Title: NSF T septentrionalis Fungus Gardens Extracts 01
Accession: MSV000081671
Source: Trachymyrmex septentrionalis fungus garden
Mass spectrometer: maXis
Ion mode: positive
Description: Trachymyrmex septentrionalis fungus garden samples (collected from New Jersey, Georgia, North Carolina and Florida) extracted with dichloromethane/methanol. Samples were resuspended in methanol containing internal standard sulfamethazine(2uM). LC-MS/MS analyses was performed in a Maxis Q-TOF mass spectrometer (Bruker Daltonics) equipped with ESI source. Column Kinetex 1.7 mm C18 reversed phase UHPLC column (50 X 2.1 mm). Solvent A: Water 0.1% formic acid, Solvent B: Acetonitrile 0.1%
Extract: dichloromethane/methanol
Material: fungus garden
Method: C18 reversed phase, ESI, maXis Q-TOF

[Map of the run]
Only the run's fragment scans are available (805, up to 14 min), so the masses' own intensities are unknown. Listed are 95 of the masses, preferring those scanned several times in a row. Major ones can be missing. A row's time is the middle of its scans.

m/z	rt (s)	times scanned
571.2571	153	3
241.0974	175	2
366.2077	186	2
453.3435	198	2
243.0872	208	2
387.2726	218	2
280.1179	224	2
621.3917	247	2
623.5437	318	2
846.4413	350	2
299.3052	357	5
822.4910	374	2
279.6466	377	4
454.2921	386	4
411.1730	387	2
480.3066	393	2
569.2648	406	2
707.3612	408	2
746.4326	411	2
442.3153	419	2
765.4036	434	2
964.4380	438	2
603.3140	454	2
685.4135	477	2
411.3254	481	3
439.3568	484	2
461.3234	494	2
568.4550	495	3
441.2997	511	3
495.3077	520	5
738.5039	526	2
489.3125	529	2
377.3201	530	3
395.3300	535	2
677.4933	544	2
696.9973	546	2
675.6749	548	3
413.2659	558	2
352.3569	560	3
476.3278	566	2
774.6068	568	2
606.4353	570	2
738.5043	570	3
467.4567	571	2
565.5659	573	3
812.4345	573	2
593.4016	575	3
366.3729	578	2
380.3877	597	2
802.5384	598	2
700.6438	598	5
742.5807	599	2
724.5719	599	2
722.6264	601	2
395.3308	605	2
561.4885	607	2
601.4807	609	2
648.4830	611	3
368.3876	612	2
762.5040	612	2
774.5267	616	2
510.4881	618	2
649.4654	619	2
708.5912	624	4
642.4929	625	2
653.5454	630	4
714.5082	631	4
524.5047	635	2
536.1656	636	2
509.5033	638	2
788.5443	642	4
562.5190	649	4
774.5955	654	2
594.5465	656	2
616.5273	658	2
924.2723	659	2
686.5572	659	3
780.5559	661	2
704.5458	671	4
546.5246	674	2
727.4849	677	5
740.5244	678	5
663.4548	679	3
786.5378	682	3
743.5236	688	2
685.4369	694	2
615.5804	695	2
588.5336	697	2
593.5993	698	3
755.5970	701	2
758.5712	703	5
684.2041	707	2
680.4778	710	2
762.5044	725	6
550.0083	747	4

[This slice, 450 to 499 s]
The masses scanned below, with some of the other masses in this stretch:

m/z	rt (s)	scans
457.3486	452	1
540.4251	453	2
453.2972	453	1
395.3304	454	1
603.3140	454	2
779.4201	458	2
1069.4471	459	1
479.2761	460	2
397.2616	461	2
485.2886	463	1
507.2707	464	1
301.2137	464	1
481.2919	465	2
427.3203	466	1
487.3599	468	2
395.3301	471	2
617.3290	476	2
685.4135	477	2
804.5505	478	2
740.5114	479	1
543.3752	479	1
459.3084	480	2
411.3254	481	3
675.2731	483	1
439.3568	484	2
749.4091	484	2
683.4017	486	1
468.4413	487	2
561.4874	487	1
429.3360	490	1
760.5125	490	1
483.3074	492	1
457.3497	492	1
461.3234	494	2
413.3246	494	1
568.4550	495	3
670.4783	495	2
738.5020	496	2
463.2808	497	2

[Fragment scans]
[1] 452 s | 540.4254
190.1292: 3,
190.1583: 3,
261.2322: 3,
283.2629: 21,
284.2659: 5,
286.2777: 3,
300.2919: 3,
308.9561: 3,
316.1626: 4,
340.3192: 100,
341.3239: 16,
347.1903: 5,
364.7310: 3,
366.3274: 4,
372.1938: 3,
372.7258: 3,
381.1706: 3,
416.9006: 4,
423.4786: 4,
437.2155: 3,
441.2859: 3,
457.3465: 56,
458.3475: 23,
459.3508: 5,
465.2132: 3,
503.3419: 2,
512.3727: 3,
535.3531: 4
Ion formula probably C31H58NO6+. This scan alone may not settle the call.
Annotated peaks:
283.2629: C18H35O2+
340.3192: C21H42NO2+

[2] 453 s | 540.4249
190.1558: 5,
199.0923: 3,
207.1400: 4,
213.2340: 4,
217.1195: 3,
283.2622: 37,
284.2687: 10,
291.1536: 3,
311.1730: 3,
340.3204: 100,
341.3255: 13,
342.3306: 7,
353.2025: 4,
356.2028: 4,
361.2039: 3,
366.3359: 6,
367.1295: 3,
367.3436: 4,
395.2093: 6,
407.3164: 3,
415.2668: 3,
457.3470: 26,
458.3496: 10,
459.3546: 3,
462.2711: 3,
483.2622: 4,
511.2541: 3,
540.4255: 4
Composition C31H58NO6+; not identified further.
Annotated peaks:
283.2622: C18H35O2+
340.3204: C21H42NO2+
366.3359: C23H44NO2+
540.4255: C31H58NO6+ (precursor)

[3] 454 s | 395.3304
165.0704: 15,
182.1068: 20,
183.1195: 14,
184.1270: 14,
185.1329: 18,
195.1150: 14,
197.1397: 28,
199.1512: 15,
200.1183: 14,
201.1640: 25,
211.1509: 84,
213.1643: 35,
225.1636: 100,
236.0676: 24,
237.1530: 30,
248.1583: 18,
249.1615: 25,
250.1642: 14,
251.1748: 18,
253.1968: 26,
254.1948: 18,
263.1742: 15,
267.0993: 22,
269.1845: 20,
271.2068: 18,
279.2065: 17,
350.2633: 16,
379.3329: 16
Ion formula probably C28H43O+. Some main peaks are unassigned, so the spectrum may be mixed.

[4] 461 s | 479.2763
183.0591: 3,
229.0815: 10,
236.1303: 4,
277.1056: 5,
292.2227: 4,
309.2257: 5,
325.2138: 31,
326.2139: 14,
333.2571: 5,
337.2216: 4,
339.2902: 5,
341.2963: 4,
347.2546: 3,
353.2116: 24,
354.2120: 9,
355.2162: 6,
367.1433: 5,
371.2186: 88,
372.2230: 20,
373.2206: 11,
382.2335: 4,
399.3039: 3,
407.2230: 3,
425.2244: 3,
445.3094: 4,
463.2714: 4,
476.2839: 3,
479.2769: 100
Ion formula probably C28H40NaO5+. This ion alone may not settle the call.
Annotated peaks:
325.2138: C20H30NaO2+
333.2571: C25H33+
353.2116: C23H29O3+
371.2186: C21H32NaO4+
479.2769: C28H40NaO5+ (precursor)

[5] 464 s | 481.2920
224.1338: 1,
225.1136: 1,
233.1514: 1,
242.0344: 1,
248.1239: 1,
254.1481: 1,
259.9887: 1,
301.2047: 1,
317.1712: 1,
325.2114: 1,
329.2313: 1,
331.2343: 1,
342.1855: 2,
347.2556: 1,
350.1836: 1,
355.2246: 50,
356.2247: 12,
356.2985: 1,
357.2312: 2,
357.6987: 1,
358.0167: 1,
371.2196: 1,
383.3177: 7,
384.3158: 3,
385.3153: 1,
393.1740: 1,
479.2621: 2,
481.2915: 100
Likely formula C28H42O5 ([M+Na]+, ion C28H42NaO5+). Class: Prenol lipids.
Ranked candidates for C28H42O5 [M+Na]+:
Chaxine B, CC(C)C(C)C=CC(C)C1CCC2C(=CC(=O)OC3(C)CCC(O)CC3=O)C(=O)CCC21C, p=0.41
CC(C)C(C)C=CC(C)C1CCC2C(=CC(=O)OC3CCC(C)(O)C(=O)C3)C(=O)CCC21C, p=0.04
other, p=0.55
Annotated peaks:
355.2246: C21H32NaO3+
481.2915: C28H42NaO5+ (precursor)

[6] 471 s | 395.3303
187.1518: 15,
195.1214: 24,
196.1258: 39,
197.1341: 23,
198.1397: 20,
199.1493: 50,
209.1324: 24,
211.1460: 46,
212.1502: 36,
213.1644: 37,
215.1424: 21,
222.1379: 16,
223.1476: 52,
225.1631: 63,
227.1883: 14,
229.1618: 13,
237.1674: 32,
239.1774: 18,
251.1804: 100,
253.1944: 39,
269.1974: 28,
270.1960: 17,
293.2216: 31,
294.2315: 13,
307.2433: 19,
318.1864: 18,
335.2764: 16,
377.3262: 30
Ion formula probably C28H43O+. This scan alone may not settle the call.

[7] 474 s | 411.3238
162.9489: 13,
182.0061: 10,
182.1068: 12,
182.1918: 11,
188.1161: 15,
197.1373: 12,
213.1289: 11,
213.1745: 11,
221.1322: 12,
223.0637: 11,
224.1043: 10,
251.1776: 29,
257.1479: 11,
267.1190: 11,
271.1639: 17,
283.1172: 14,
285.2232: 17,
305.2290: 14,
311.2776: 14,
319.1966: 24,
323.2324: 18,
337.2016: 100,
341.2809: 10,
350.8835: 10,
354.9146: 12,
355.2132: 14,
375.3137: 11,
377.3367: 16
Ion formula probably C28H43O2+. This scan alone may not settle the call. Some main peaks are unassigned, so the spectrum may be mixed.

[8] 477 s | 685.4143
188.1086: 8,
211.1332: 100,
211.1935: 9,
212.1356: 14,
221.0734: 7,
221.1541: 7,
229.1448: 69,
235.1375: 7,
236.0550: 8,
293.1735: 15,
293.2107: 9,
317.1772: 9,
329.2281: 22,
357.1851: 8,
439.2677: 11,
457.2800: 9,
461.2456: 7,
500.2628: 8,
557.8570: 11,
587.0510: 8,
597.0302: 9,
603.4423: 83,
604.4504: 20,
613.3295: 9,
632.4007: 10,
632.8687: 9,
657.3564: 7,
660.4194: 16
Ion formula probably C36H61O12+. This scan alone may not settle the call.

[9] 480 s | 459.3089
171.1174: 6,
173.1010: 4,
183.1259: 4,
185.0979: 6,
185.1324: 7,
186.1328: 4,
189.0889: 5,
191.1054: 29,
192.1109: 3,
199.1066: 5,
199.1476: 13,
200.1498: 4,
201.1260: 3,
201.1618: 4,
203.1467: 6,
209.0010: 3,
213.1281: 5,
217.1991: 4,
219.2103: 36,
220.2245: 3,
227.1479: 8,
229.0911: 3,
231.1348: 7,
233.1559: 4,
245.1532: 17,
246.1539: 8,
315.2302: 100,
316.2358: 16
Composition C28H43O5+; not identified further. This scan alone may not settle the call.
Ranked candidates for C28H42O5 [M+H]+:
Chaxine B, CC(C)C(C)C=CC(C)C1CCC2C(=CC(=O)OC3(C)CCC(O)CC3=O)C(=O)CCC21C, p=0.12
CC(C)C(C)C=CC(C)C1CCC2C(=CC(=O)OC3CCC(C)(O)C(=O)C3)C(=O)CCC21C, p=0.03
other, p=0.85
Annotated peaks:
171.1174: C13H15+
185.1324: C14H17+
199.1476: C15H19+
213.1281: C15H17O+
219.2103: C16H27+
245.1532: C16H21O2+
315.2302: C21H31O2+

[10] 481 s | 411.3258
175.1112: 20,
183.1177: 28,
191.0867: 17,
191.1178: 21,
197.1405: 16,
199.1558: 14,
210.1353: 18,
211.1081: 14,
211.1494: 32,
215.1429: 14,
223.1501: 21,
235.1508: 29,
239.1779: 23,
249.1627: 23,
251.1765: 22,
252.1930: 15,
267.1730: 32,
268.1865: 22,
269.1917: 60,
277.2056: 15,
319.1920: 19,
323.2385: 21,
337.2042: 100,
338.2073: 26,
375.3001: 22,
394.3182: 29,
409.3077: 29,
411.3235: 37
Ion formula probably C28H43O2+. Some main peaks are unassigned, so the spectrum may be mixed.

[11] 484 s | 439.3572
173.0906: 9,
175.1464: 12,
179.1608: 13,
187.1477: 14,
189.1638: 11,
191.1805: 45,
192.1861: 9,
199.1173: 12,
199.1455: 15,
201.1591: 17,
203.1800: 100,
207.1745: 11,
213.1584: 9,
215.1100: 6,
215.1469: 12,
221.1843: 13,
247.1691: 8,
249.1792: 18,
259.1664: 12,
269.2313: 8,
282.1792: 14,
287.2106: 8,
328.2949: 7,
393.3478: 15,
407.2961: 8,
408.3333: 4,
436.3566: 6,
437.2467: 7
Likely formula C30H46O2 ([M+H]+, ion C30H47O2+).

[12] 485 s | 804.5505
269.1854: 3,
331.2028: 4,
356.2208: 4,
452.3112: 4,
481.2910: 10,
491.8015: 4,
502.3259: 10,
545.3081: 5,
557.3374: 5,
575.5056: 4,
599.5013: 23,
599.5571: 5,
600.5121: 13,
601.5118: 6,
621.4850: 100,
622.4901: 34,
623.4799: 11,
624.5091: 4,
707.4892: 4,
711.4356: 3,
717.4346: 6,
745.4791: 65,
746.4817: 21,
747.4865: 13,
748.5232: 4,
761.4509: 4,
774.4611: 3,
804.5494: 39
Tentatively the lipid PC 36:4 (C44H80NO8P, [M+Na]+).
Annotated peaks:
502.3259: C24H50NNaO6P+
557.3374: C31H51NaO5P+
745.4791: C41H71NaO8P+ (loss of C3H9N)
804.5494: C44H80NNaO8P+ (precursor)

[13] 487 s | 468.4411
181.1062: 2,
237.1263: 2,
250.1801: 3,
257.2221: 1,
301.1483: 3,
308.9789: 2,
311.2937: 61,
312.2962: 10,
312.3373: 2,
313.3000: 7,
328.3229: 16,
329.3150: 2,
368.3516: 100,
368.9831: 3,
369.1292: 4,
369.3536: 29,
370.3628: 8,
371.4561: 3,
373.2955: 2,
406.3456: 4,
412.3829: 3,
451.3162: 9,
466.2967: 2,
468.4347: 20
Composition C29H58NO3+; not identified further. This scan alone may not settle the call.
Annotated peaks:
311.2937: C20H39O2+
368.3516: C23H46NO2+

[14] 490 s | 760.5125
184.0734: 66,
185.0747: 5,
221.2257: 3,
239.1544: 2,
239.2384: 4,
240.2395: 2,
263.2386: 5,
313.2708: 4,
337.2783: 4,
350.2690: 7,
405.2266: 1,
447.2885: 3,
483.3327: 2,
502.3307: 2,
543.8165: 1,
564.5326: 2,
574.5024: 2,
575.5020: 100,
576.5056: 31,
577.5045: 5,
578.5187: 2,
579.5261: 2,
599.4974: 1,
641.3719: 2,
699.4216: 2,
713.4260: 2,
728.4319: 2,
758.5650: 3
Level 3: PS 34:2 | C40H74NO10P | [M+H]+.
Annotated peaks:
350.2690: C21H36NO3+
575.5020: C37H67O4+

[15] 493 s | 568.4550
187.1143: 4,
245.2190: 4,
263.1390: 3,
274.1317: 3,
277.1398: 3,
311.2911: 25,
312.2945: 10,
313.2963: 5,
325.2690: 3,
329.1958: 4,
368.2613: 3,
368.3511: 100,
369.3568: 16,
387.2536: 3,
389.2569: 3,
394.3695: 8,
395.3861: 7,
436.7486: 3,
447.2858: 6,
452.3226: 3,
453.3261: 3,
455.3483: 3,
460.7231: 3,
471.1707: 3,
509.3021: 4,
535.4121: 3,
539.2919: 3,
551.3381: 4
Ion formula probably C33H62NO6+. This scan alone may not settle the call.
Annotated peaks:
368.3511: C23H46NO2+
394.3695: C25H48NO2+
395.3861: C26H51O2+

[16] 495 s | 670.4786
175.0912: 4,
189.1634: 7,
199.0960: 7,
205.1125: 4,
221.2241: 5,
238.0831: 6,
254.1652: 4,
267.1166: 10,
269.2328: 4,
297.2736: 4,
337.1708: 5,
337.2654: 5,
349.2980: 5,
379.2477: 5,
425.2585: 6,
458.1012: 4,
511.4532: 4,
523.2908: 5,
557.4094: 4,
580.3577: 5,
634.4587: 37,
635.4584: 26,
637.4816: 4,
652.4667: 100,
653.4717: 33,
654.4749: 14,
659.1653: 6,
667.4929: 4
Likely formula C39H63N3O6 ([M+H]+, ion C39H64N3O6+).
Ranked candidates for C39H63N3O6 [M+H]+:
CCCCCC1C=CC(CCCCCC(C(=O)O)C(O)CCC2(O)CC(CC3=CCNC(N)=C3)CC2Cc2ccc(CCO)[nH]2)C(O)C1, p=0.15
CCCCCC1C=CC(CCCCCC(C(=O)O)C(O)CCC2(O)CC(CC3=CCNC(N)=C3)CC2C(O)c2cc(CC)c[nH]2)C(O)C1, p=0.03
other, p=0.82
Annotated peaks:
189.1634: C14H21+
199.0960: C10H15O4+
254.1652: C16H20N3+
267.1166: C21H15+
337.1708: C24H21N2+
379.2477: C22H35O5+
634.4587: C39H60N3O4+ (loss of 2 H2O)
652.4667: C39H62N3O5+ (loss of H2O)

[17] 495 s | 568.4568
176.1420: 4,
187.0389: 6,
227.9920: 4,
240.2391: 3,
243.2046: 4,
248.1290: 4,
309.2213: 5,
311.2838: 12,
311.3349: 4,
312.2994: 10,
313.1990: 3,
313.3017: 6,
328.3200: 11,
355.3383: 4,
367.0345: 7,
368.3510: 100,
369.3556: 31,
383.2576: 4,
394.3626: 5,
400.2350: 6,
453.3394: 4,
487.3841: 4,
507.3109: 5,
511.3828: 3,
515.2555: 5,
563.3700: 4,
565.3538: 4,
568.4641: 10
Ion formula probably C33H62NO6+.
Annotated peaks:
187.0389: C11H7O3+
248.1290: C14H18NO3+
309.2213: C22H29O+
328.3200: C20H42NO2+
368.3510: C23H46NO2+

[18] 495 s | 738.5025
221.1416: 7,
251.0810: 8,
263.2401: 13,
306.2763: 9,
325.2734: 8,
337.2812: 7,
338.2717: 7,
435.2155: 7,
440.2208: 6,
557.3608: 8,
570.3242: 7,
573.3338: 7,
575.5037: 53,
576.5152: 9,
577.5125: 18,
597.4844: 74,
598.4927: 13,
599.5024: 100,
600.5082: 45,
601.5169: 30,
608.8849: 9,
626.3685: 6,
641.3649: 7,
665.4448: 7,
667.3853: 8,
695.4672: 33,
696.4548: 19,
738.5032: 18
Likely the lipid PE 34:2 (C39H74NO8P, [M+Na]+).
Annotated peaks:
251.0810: C11H17NaO3P+
306.2763: C18H37NNaO+
325.2734: C20H37O3+
435.2155: C20H36O8P+
557.3608: C30H54O7P+
575.5037: C37H67O4+
597.4844: C37H66NaO4+
599.5024: C37H68NaO4+
601.5169: C37H70NaO4+
696.4548: C36H68NNaO8P+ (loss of C3H6)
738.5032: C39H74NNaO8P+ (precursor)

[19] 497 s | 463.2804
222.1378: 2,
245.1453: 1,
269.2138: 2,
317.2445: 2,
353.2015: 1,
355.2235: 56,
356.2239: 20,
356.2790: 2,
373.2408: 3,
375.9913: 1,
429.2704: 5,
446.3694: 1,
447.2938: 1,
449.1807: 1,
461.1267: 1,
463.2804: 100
Likely formula C28H40O4 ([M+Na]+, ion C28H40NaO4+). This scan alone may not settle the call.
Ranked candidates for C28H40O4 [M+Na]+:
Jiangxienone, CC(C)C(C)C=CC(C)C1CCC2C(=CC(=O)OC3(C)CCC=CC3=O)C(=O)CCC21C, p=0.30
other, p=0.70
Annotated peaks:
355.2235: C21H32NaO3+
463.2804: C28H40NaO4+ (precursor)

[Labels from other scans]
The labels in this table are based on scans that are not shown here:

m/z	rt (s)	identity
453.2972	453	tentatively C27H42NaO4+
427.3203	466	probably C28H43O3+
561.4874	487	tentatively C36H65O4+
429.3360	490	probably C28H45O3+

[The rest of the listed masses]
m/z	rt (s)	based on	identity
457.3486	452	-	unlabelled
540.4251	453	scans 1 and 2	tentatively C31H58NO6+
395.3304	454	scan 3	tentatively C28H43O+ (the spectrum may be mixed)
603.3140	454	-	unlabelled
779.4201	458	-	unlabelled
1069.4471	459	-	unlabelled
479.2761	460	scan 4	tentatively C28H40NaO5+
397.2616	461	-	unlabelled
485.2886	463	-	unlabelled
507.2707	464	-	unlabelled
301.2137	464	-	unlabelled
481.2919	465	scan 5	probably C28H42O5 [M+Na]+
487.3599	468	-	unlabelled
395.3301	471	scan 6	tentatively C28H43O+
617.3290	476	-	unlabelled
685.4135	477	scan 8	tentatively C36H61O12+
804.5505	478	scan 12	tentatively PC 36:4, C44H80NO8P [M+Na]+
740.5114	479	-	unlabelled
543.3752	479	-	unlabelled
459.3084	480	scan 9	probably C28H43O5+
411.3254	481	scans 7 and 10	tentatively C28H43O2+ (the spectrum may be mixed)
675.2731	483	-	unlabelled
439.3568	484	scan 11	probably C30H46O2 [M+H]+
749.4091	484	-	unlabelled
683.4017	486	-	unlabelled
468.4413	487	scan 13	probably C29H58NO3+
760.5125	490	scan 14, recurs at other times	PS 34:2, C40H74NO10P [M+H]+ (perhaps background, or a peak's tail)
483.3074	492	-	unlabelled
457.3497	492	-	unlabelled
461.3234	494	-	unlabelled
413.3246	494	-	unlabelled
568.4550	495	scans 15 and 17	tentatively C33H62NO6+
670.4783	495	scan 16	probably C39H63N3O6 [M+H]+
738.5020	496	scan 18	likely PE 34:2, C39H74NO8P [M+Na]+
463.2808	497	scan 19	probably C28H40O4 [M+Na]+